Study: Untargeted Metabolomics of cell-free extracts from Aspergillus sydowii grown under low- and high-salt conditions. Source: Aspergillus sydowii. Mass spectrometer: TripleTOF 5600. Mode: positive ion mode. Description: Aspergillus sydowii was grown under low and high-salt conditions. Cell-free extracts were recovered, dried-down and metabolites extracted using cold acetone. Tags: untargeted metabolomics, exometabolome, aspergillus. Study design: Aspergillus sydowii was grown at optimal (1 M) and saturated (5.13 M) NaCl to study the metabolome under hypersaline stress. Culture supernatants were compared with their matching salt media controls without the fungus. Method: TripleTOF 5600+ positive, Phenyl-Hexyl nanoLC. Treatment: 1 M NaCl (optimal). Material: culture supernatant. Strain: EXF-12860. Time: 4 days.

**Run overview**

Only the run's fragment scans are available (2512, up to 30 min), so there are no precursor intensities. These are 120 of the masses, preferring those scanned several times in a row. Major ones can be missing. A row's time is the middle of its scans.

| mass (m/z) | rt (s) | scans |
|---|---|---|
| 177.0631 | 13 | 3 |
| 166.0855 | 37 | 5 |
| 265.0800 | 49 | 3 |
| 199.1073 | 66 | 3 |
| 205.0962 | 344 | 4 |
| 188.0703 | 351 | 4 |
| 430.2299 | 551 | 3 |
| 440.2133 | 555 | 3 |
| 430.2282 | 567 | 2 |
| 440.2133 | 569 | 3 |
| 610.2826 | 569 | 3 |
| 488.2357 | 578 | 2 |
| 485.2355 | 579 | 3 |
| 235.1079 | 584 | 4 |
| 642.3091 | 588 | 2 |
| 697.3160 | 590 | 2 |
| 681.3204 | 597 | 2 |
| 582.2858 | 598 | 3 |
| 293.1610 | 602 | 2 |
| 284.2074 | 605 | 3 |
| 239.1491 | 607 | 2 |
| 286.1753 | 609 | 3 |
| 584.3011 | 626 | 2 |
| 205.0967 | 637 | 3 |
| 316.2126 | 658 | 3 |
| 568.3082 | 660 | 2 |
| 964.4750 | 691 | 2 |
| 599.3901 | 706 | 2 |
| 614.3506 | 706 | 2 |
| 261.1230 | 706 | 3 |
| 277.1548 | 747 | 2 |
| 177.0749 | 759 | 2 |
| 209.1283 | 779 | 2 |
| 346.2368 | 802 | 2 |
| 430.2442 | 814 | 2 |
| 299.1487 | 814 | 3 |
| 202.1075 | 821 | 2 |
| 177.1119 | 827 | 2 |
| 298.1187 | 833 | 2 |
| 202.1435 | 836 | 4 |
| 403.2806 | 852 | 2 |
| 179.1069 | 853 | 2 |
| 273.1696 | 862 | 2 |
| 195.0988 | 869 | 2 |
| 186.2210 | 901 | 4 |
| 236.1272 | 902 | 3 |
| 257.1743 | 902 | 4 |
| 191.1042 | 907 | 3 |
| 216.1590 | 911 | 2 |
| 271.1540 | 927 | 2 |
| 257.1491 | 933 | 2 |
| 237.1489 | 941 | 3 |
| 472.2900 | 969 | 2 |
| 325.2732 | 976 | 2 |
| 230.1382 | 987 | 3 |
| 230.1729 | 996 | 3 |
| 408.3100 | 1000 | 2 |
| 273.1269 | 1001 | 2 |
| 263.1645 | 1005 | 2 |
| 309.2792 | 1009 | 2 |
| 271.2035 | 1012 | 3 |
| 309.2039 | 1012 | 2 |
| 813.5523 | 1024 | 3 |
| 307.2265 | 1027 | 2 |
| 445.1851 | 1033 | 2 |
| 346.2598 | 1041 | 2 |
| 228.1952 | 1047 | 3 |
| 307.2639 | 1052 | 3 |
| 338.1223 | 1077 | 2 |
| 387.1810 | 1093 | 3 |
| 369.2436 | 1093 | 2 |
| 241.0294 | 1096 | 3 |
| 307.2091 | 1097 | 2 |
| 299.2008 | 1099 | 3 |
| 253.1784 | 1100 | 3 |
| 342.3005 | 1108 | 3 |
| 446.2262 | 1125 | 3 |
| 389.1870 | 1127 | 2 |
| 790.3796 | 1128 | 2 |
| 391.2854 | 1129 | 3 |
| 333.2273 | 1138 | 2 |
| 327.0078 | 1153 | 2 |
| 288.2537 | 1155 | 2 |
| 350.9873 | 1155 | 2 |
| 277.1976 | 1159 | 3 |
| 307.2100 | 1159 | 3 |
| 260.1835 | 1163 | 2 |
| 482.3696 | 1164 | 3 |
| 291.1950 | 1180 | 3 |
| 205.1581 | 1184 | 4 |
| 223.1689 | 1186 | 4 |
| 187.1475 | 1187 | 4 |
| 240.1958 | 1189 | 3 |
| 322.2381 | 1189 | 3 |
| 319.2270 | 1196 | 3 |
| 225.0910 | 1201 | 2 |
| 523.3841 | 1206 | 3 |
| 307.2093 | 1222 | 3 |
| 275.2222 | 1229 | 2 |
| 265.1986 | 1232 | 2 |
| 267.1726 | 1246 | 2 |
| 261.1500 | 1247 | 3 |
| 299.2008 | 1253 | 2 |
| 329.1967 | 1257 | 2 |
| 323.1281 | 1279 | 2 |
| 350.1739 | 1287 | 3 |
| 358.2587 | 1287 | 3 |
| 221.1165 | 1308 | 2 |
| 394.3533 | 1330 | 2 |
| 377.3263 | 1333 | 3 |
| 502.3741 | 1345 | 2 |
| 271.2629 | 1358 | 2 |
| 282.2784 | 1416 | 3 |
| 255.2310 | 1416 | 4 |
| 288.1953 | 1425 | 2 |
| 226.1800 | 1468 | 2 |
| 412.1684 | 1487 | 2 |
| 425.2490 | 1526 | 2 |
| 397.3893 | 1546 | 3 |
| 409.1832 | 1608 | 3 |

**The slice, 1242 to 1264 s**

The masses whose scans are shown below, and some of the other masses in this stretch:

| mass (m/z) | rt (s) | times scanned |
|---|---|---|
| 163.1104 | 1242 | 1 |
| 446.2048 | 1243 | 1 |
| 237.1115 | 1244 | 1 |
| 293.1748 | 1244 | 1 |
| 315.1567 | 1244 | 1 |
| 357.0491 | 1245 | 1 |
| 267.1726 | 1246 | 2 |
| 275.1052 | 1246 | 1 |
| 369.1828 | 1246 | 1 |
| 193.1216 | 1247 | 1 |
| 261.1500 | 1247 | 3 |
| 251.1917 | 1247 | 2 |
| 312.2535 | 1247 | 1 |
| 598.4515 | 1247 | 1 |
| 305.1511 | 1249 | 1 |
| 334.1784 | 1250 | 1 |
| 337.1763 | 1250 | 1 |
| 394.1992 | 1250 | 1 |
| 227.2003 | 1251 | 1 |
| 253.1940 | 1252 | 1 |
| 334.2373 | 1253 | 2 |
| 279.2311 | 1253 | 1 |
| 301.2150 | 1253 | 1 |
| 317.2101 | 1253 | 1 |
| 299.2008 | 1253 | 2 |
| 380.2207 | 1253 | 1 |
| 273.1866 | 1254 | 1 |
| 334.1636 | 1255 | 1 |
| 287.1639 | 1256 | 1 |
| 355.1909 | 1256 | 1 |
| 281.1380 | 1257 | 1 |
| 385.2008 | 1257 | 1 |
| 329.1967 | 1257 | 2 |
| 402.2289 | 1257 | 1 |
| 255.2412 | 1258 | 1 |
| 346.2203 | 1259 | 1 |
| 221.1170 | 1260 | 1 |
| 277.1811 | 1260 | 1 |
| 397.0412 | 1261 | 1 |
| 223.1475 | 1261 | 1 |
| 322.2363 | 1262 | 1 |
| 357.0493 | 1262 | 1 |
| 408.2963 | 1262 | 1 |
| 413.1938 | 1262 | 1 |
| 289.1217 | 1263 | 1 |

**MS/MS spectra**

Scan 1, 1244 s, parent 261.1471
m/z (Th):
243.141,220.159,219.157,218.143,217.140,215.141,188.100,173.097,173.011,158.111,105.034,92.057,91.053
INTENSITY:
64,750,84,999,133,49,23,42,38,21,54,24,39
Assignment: Best ion formula, uncertain: C11H21N2O5+. This spectrum alone may not be enough to confirm it. Some main peaks are unassigned, so the spectrum may be mixed.

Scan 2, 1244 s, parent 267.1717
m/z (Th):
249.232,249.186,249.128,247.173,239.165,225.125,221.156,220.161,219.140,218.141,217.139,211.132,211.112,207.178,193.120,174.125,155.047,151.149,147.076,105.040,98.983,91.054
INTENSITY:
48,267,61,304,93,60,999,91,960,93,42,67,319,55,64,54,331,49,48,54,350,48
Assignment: Ion formula C12H28O4P+; adduct and structure open. Some main peaks are unassigned, so the spectrum may be mixed.

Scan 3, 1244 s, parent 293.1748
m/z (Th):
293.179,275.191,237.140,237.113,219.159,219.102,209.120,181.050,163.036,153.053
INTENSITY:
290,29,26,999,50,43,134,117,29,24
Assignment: Likely formula C17H24O4 ([M+H]+, ion C17H25O4+). A better scan would help confirm this.
Annotated peaks:
m/z 237.113 C13H17O4+ (loss of C4H8)
m/z 219.102 C13H15O3+ (loss of C4H10O)
m/z 181.050 C9H9O4+

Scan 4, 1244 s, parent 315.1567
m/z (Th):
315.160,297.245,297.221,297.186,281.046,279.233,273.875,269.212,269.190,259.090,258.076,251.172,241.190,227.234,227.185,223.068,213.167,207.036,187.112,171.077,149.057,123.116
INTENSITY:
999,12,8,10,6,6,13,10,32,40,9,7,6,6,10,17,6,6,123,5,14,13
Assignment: Comes out with scan 3, and the two masses fit one molecule, C17H24O4, as [M+H]+ there and [M+Na]+ here. So this ion is probably C17H24NaO4+.
Annotated peaks:
m/z 315.160 C17H24NaO4+ precursor
m/z 187.112 C13H15O+
m/z 171.077 C10H12NaO+
m/z 149.057 C7H10NaO2+

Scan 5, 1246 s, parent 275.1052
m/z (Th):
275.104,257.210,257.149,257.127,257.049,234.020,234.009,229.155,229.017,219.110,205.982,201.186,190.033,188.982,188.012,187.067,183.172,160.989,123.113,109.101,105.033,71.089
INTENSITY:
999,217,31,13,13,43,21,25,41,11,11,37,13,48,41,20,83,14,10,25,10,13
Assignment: Best ion formula, uncertain: C17H16NaO2+. Another ion of the same compound would help confirm this.

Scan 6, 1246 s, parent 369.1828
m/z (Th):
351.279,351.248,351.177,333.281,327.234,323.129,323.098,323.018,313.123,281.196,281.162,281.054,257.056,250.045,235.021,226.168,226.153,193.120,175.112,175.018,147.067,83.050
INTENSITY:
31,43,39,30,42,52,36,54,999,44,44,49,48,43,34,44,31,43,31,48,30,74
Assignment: Best ion formula, uncertain: C21H25N2O4+. A better scan would help confirm this.

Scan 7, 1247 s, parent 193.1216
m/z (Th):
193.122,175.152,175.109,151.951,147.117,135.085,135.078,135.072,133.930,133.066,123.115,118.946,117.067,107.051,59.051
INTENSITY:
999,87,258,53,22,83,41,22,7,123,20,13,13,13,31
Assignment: Best ion formula, uncertain: C12H17O2+.

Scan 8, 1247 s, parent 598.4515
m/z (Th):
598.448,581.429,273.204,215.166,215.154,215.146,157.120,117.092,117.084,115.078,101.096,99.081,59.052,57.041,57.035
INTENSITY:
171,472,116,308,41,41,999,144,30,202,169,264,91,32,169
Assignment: Likely formula C30H60O10 ([M+NH4]+, ion C30H64NO10+).
Possible structures for C30H60O10 [M+NH4]+ (probability):
C=CCOCC(C)OCC(C)OCC(C)OCC(C)OCC(C)OCC(C)OCC(C)OCC(C)OCC(C)O (in silico): 8%
C=CCOC(C)COC(C)COC(C)COC(C)COC(C)COC(C)COC(C)COC(C)COC(C)CO (in silico): 8%
not listed: 84%
Annotated peaks:
m/z 598.448 C30H64NO10+ precursor
m/z 581.429 C30H61O10+ (loss of NH3)
m/z 273.204 C15H29O4+
m/z 215.166 C12H23O3+
m/z 117.092 C6H13O2+
m/z 101.096 C6H13O+
m/z 99.081 C6H11O+

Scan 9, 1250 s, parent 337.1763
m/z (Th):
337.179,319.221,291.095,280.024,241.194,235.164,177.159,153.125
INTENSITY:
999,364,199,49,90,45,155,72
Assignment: Ion formula C20H26NaO3+; adduct and structure open. Another ion of the same compound would help confirm this.

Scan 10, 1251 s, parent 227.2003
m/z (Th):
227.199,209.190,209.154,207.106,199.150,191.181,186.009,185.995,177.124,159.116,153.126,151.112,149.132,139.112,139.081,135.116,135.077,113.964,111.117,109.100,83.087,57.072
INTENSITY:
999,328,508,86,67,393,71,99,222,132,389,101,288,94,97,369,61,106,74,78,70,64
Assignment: Likely formula C14H26O2 ([M+H]+, ion C14H27O2+).

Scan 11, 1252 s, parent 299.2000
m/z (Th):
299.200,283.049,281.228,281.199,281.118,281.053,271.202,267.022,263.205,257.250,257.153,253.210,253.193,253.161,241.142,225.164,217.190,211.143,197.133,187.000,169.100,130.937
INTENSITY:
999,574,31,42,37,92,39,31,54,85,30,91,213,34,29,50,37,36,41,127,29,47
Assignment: Best ion formula, uncertain: C20H27O2+. Another ion of the same compound would help confirm this.

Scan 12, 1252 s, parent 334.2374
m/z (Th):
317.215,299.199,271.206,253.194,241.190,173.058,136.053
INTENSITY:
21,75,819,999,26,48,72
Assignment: Likely formula C20H28O3 ([M+NH4]+, ion C20H32NO3+).
Annotated peaks:
m/z 299.199 C20H27O2+ (loss of H2O + NH3)
m/z 271.206 C19H27O+ (loss of CH5NO2)
m/z 253.194 C19H25+

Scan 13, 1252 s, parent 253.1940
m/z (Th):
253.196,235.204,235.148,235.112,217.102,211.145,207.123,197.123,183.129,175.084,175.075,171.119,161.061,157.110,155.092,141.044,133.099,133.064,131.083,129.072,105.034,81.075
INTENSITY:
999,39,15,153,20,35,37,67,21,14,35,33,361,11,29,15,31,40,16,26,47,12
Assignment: Best ion formula, uncertain: C19H25+. Another ion of the same compound would help confirm this.

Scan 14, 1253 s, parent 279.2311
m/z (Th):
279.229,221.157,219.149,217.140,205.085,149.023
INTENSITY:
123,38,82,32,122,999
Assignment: Best ion formula, uncertain: C18H31O2+. A better scan would help confirm this. Some main peaks are unassigned, so the spectrum may be mixed.

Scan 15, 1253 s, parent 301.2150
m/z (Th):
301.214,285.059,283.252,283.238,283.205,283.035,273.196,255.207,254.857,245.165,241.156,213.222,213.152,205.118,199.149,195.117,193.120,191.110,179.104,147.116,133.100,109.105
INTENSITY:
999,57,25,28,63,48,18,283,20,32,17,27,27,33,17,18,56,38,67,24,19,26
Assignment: Ion formula C20H29O2+; adduct and structure open. A better scan would help confirm this.

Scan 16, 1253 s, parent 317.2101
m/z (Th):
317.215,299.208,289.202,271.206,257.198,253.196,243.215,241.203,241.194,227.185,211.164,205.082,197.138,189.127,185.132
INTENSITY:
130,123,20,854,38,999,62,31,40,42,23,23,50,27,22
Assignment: Comes out with scan 12, and the two masses fit one molecule, C20H28O3, as [M+NH4]+ there and [M+H]+ here. So this ion is probably C20H29O3+.
Annotated peaks:
m/z 317.215 C20H29O3+ precursor
m/z 271.206 C19H27O+ (loss of CH2O2)
m/z 253.196 C19H25+ (loss of CH2O2 + H2O)

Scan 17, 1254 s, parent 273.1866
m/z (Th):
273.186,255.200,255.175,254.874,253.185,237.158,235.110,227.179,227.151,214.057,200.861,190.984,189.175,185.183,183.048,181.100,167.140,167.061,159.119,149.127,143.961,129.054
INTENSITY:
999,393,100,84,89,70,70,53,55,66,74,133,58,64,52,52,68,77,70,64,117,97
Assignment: Mass differences fit H2O to 255.175.

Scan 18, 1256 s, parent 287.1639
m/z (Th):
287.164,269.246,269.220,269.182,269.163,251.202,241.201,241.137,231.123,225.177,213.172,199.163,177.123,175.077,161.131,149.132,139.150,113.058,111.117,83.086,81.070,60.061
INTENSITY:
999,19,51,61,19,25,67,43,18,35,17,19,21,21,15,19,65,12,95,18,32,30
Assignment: Best ion formula, uncertain: C16H24NaO3+. Another ion of the same compound would help confirm this.

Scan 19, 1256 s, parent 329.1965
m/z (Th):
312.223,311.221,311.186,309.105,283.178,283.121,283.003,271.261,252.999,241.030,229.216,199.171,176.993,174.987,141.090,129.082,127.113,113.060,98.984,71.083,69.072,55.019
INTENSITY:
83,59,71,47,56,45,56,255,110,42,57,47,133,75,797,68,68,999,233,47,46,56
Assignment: Best ion formula, uncertain: C17H29O6+. Another ion of the same compound would help confirm this.
Annotated peaks:
m/z 311.186 C17H27O5+ (loss of H2O)
m/z 229.216 C14H29O2+ (loss of C3O4)
m/z 199.171 C12H23O2+
m/z 141.090 C8H13O2+
m/z 127.113 C8H15O+
m/z 113.060 C6H9O2+
m/z 55.019 C3H3O+

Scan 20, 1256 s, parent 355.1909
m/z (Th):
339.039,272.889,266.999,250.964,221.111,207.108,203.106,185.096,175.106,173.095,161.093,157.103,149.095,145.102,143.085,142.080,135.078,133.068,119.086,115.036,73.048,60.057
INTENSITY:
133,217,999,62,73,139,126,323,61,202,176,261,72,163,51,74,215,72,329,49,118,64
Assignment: Likely formula C22H26O4 ([M+H]+, ion C22H27O4+).

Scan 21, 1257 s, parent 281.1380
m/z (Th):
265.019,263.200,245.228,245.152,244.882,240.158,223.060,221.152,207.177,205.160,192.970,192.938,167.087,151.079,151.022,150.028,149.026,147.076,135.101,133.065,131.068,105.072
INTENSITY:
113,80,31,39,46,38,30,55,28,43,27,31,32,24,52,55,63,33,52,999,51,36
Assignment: Best ion formula, uncertain: C15H21O5+.
Annotated peaks:
m/z 135.101 C6H15O3+
m/z 133.065 C9H9O+

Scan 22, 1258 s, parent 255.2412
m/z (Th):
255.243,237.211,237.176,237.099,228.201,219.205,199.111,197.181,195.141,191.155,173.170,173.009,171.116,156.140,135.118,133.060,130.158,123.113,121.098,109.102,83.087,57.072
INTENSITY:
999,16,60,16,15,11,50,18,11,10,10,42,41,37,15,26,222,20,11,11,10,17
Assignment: Low-mass fragments fit 130.158 C8H20N+.

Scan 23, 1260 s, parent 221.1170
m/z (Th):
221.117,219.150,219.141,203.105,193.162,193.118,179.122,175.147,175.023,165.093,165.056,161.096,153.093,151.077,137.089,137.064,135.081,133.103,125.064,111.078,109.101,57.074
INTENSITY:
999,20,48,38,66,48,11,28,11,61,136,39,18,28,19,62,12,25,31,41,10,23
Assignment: Ion formula C13H17O3+; adduct and structure open.

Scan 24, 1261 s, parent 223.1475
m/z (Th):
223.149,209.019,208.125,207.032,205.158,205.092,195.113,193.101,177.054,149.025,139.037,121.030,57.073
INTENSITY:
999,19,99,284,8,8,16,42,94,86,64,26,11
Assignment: Likely siloxane background ion.

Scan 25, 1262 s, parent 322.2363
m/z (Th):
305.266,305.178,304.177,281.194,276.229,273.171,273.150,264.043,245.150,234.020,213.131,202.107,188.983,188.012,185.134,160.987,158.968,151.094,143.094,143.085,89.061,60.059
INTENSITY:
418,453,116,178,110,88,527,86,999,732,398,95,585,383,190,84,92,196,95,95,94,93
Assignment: Mass differences fit CH2O2 to 276.229. Low-mass fragments fit 89.061 C4H9O2+.

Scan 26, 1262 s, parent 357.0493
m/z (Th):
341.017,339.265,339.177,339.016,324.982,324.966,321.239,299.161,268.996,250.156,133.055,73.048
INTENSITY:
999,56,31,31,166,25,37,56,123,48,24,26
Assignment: Likely siloxane background ion.

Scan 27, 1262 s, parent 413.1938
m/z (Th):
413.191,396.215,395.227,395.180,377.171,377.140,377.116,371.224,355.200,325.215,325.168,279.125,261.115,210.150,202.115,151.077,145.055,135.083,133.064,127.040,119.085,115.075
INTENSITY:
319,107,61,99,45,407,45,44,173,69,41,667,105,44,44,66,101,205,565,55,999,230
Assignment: Likely formula C24H28O6 ([M+H]+, ion C24H29O6+). A better scan would help confirm this.
Annotated peaks:
m/z 377.171 C24H25O4+ (loss of 2 H2O)
m/z 325.215 C22H29O2+ (loss of C2O4)
m/z 325.168 C17H25O6+ (loss of C7H4)
m/z 279.125 C15H19O5+
m/z 261.115 C15H17O4+
m/z 151.077 C9H11O2+
m/z 133.064 C9H9O+
m/z 127.040 C6H7O3+
m/z 119.085 C9H11+
m/z 115.075 C6H11O2+

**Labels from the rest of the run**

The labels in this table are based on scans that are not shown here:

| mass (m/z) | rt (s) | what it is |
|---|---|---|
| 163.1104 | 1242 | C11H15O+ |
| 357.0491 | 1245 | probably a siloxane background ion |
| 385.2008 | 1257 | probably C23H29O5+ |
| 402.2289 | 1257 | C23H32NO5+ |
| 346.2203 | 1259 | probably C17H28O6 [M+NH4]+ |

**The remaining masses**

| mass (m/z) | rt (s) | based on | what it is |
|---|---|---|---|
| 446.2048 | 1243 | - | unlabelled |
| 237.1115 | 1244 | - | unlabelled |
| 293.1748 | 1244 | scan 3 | probably C17H24O4 [M+H]+ |
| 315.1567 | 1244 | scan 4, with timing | probably [M+Na]+ of the molecule that gives 293.1748 (C17H24O4) |
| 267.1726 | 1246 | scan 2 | probably C12H28O4P+ (the spectrum may be mixed) |
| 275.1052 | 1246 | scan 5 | tentatively C17H16NaO2+ |
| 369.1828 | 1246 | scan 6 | tentatively C21H25N2O4+ |
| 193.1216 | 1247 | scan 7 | tentatively C12H17O2+ |
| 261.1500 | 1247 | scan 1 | tentatively C11H21N2O5+ (the spectrum may be mixed) |
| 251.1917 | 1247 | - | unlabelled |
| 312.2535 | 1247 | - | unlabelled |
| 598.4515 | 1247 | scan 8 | probably C30H60O10 [M+NH4]+ |
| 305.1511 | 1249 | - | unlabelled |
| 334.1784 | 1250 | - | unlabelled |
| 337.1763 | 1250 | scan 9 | probably C20H26NaO3+ |
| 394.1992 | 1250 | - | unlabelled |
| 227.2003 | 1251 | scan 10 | probably C14H26O2 [M+H]+ |
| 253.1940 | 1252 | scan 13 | tentatively C19H25+ |
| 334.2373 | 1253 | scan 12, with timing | probably [M+NH4]+ of the molecule that gives 317.2101 (C20H28O3) |
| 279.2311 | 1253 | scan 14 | tentatively C18H31O2+ (the spectrum may be mixed) |
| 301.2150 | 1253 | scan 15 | probably C20H29O2+ |
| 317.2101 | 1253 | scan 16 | probably C20H28O3 [M+H]+ |
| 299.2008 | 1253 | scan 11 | tentatively C20H27O2+ |
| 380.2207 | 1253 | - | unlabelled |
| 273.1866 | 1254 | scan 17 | unlabelled |
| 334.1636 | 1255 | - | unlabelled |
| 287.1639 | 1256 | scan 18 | tentatively C16H24NaO3+ |
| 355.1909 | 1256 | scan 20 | probably C22H26O4 [M+H]+ |
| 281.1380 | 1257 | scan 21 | tentatively C15H21O5+ |
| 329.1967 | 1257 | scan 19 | tentatively C17H29O6+ |
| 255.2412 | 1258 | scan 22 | unlabelled |
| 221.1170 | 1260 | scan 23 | probably C13H17O3+ |
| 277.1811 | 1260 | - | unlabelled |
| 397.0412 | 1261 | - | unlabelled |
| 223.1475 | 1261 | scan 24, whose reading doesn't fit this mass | unlabelled |
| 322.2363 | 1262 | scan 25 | unlabelled |
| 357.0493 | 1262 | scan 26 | probably a siloxane background ion |
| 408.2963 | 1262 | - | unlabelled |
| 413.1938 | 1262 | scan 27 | probably C24H28O6 [M+H]+ |
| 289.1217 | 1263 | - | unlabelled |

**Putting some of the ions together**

- At 1244 s, 2 masses probably come from one molecule, C17H24O4: 293.1748 [M+H]+ and 315.1567 [M+Na]+.
- At 1253 s, 2 masses probably come from one molecule, C20H28O3: 317.2101 [M+H]+ and 334.2373 [M+NH4]+.